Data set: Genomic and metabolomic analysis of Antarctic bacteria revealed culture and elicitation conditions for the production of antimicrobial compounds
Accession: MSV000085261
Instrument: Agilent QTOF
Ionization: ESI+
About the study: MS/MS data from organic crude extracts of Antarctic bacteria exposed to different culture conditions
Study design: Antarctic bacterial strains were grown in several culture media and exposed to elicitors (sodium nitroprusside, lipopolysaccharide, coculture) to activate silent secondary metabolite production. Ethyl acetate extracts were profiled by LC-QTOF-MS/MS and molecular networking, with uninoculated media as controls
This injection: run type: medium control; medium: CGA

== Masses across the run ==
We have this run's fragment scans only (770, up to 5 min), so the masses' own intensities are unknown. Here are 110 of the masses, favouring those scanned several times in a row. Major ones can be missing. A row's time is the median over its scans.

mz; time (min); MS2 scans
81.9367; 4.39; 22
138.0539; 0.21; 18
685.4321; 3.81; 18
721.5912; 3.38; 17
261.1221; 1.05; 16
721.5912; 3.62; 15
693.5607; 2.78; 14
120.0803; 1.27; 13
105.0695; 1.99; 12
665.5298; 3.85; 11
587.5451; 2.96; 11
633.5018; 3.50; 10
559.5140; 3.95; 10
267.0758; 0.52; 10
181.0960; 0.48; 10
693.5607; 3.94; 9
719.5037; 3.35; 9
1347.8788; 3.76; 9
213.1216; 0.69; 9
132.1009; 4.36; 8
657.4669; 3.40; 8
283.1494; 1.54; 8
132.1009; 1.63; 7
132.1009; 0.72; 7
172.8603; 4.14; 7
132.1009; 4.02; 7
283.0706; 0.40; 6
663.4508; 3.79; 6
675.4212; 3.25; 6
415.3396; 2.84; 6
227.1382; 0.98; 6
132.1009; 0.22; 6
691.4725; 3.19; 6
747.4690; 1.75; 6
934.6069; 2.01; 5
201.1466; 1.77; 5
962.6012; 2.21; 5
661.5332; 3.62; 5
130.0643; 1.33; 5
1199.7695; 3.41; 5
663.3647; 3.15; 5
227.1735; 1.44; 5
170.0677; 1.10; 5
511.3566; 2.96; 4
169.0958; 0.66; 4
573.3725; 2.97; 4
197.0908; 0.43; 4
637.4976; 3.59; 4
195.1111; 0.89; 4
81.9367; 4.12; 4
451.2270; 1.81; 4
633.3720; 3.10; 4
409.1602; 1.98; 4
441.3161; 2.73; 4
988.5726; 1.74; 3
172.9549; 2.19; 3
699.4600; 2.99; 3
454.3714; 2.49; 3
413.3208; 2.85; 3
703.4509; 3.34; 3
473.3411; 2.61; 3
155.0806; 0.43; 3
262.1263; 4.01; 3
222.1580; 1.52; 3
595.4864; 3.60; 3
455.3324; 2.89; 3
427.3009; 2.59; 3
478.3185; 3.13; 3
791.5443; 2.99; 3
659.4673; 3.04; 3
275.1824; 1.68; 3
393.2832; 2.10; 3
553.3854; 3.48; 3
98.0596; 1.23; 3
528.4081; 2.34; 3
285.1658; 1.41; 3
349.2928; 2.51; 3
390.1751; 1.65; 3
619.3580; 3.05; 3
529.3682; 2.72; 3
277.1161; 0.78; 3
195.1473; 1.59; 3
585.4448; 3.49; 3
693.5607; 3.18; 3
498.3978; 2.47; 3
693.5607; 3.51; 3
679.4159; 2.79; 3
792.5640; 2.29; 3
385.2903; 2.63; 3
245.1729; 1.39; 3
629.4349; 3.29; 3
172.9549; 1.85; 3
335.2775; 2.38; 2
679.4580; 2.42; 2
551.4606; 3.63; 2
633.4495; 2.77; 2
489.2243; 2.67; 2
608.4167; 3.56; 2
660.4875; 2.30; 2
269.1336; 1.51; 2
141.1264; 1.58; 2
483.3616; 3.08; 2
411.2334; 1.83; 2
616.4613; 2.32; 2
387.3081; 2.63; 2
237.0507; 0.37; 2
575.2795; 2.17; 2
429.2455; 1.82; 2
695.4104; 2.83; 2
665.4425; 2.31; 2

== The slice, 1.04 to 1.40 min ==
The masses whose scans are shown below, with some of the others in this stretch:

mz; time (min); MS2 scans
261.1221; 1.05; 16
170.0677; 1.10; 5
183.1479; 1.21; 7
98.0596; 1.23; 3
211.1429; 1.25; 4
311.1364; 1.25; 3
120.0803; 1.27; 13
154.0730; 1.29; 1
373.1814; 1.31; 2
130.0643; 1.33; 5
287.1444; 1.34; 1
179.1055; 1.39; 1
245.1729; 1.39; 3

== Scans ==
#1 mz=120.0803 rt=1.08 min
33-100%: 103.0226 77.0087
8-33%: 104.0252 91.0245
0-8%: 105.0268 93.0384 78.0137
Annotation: Ion formula probably C8H10N+. Much of the strong signal is not assigned to this ion.

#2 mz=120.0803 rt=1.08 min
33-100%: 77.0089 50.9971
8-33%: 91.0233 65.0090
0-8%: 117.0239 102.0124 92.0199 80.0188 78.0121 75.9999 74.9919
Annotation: Ion formula probably C8H10N+. This scan alone may not settle the call. Much of the strong signal is not assigned to this ion.

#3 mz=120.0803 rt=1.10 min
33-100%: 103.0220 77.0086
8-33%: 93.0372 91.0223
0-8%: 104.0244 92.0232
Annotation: Ion formula probably C8H10N+. Much of the strong signal is not assigned to this ion.

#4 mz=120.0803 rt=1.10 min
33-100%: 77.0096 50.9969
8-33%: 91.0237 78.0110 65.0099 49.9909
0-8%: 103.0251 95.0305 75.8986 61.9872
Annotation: Ion formula probably C8H10N+. This scan alone may not settle the call. Much of the strong signal is not assigned to this ion.

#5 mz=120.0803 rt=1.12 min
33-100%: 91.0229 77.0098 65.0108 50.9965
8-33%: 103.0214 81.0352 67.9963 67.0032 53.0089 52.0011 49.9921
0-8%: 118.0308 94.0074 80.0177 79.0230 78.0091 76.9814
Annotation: Ion formula probably C8H10N+. This scan alone may not settle the call. Much of the strong signal is not assigned to this ion.

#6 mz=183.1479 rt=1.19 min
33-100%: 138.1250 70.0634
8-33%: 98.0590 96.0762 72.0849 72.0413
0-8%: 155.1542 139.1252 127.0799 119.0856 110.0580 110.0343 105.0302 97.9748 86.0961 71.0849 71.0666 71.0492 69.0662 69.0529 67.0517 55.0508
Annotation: Composition C10H19N2O+; not identified further. Class: Carboxylic acids and derivatives. This scan alone may not settle the call.
Peak formulas, by exact mass:
m/z 155.1542 C9H19N2+
m/z 119.0856 C9H11+
m/z 98.0590 C5H8NO+
m/z 86.0961 C5H12N+
m/z 71.0849 C5H11+
m/z 70.0634 C4H8N+

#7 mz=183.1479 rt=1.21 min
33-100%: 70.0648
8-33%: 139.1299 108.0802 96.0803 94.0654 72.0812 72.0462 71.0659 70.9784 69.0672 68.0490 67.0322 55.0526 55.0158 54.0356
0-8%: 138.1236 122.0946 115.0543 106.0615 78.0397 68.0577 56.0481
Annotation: C10H19N2O+; most likely C10H18N2O as [M+H]+. No structure assigned. This scan alone may not settle the call.
Peak formulas, by exact mass:
m/z 122.0946 C8H12N+
m/z 108.0802 C7H10N+
m/z 96.0803 C6H10N+
m/z 94.0654 C6H8N+
m/z 72.0812 C4H10N+
m/z 70.0648 C4H8N+
m/z 68.0490 C4H6N+
m/z 56.0481 C3H6N+
m/z 55.0526 C4H7+

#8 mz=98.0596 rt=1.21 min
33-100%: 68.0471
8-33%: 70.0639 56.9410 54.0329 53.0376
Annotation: C5H8NO+; most likely C5H7NO as [M+H]+. No structure assigned.

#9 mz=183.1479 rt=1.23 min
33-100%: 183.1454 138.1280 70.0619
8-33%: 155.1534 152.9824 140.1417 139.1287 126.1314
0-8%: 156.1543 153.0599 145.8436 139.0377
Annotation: Mass differences fit CO to 155.1534, HNCO to 140.1417. Low-mass fragments fit 155.1534 C9H19N2+, 140.1417 C9H18N+, 138.1280 C9H16N+.

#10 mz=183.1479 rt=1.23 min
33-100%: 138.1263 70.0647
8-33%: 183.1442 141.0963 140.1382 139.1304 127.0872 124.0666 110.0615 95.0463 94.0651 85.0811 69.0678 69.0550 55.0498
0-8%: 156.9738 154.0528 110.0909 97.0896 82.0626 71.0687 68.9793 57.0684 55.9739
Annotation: Composition C10H19N2O+; not identified further. This scan alone may not settle the call.
Peak formulas, by exact mass:
m/z 138.1263 C9H16N+
m/z 127.0872 C6H11N2O+
m/z 94.0651 C6H8N+
m/z 70.0647 C4H8N+
m/z 57.0684 C4H9+

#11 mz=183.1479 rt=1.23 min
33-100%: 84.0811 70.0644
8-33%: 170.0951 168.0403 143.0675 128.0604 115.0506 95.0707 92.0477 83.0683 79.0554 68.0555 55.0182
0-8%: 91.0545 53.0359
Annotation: C10H19N2O+; most likely C10H18N2O as [M+H]+. No structure assigned. This scan alone may not settle the call.
Peak formulas, by exact mass:
m/z 92.0477 C6H6N+
m/z 91.0545 C7H7+
m/z 84.0811 C5H10N+
m/z 79.0554 C6H7+
m/z 70.0644 C4H8N+
m/z 55.0182 C3H3O+

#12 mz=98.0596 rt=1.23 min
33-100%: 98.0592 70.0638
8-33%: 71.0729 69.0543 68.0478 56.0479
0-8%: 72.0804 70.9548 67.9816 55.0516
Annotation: C5H8NO+; most likely C5H7NO as [M+H]+. No structure assigned.
Candidates for C5H7NO [M+H]+, with the chance of each:
4-methyl-1,3-dihydropyrrol-2-one, CC1=CNC(=O)C1 0.12
3-methyl-2H-azete-3-carbaldehyde, CC1(C=O)C=NC1 0.04
other 0.84
Peak formulas, by exact mass:
m/z 98.0592 precursor
m/z 70.0638 C4H8N+
m/z 68.0478 C4H6N+
m/z 56.0479 C3H6N+

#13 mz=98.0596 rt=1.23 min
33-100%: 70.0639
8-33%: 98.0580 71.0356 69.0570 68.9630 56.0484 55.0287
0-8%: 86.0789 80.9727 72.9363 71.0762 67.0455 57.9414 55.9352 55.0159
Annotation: C5H8NO+; most likely C5H7NO as [M+H]+. No structure assigned.
Candidates for C5H7NO [M+H]+, with the chance of each:
N-(1-bicyclo[1.1.0]butanyl)formamide, O=CNC12CC1C2 0.11
4-methyl-2H-1,3-oxazine, CC1=NCOC=C1 0.04
1-azabicyclo[2.1.1]hexan-3-one, O=C1CN2CC1C2 0.04
other 0.81
Peak formulas, by exact mass:
m/z 70.0639 C4H8N+
m/z 56.0484 C3H6N+

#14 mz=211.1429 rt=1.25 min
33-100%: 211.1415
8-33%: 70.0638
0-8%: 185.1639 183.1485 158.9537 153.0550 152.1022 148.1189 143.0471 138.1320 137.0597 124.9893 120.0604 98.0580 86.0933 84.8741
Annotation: C11H19N2O2+; most likely C11H18N2O2 as [M+H]+. No structure assigned. Class: Carboxylic acids and derivatives.
Candidates for C11H18N2O2 [M+H]+, with the chance of each:
Cyclo(proline-leucine), CC(C)CC1NC(=O)C2CCCN2C1=O 0.39
other 0.61
Peak formulas, by exact mass:
m/z 211.1415 precursor
m/z 183.1485 C10H19N2O+
m/z 70.0638 C4H8N+

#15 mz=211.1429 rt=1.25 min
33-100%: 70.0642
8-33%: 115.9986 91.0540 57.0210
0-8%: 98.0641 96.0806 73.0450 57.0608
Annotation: [M+H]+ of C11H18N2O2; a weak lead is Cyclo(proline-leucine), CC(C)CC1NC(=O)C2CCCN2C1=O or something close to it.
Peak formulas, by exact mass:
m/z 91.0540 C7H7+
m/z 70.0642 C4H8N+

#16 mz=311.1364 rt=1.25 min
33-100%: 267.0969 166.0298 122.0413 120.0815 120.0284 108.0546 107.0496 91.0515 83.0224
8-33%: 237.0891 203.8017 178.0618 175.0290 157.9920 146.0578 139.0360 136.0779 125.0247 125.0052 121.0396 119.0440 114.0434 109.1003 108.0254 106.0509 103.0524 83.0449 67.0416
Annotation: Ion formula probably C18H19N2O3+. This scan alone may not settle the call.

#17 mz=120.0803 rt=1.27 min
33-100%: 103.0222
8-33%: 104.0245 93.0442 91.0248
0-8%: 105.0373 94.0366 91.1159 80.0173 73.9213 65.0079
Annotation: Ion formula probably C8H10N+.

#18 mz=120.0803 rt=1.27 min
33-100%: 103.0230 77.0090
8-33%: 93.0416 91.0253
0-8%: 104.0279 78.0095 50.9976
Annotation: Ion formula probably C8H10N+. Much of the strong signal is not assigned to this ion.

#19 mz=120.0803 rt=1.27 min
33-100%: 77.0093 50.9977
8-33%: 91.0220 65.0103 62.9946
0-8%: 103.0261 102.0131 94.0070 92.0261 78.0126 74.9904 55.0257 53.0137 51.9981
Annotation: Ion formula probably C8H10N+. This scan alone may not settle the call. Much of the strong signal is not assigned to this ion.

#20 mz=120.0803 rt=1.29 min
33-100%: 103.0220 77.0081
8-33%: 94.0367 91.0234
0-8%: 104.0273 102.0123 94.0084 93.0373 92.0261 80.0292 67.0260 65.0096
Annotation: Ion formula probably C8H10N+. Much of the strong signal is not assigned to this ion.

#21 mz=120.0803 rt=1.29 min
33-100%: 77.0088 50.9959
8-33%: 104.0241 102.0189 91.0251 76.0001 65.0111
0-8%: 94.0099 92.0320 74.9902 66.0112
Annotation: Ion formula probably C8H10N+. This scan alone may not settle the call. Much of the strong signal is not assigned to this ion.

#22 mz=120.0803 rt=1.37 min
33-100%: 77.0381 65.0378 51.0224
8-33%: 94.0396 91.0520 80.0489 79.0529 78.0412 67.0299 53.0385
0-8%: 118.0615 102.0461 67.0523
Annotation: Composition C8H10N+; not identified further.
Peak formulas, by exact mass:
m/z 80.0489 C5H6N+
m/z 79.0529 C6H7+
m/z 77.0381 C6H5+
m/z 65.0378 C5H5+
m/z 53.0385 C4H5+
m/z 51.0224 C4H3+

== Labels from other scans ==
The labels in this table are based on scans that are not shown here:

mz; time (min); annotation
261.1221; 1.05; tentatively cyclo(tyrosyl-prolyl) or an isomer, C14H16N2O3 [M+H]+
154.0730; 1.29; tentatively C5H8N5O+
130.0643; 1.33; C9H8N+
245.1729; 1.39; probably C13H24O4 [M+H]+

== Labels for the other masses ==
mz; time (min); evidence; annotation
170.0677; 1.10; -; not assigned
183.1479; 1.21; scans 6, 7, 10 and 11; probably C10H18N2O [M+H]+
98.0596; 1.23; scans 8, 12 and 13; probably C5H7NO [M+H]+
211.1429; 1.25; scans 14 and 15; tentatively Cyclo(proline-leucine) or an isomer, C11H18N2O2 [M+H]+
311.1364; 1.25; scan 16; tentatively C18H19N2O3+
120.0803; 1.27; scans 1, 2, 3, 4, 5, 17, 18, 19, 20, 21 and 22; tentatively C8H10N+ (the spectrum may be mixed)
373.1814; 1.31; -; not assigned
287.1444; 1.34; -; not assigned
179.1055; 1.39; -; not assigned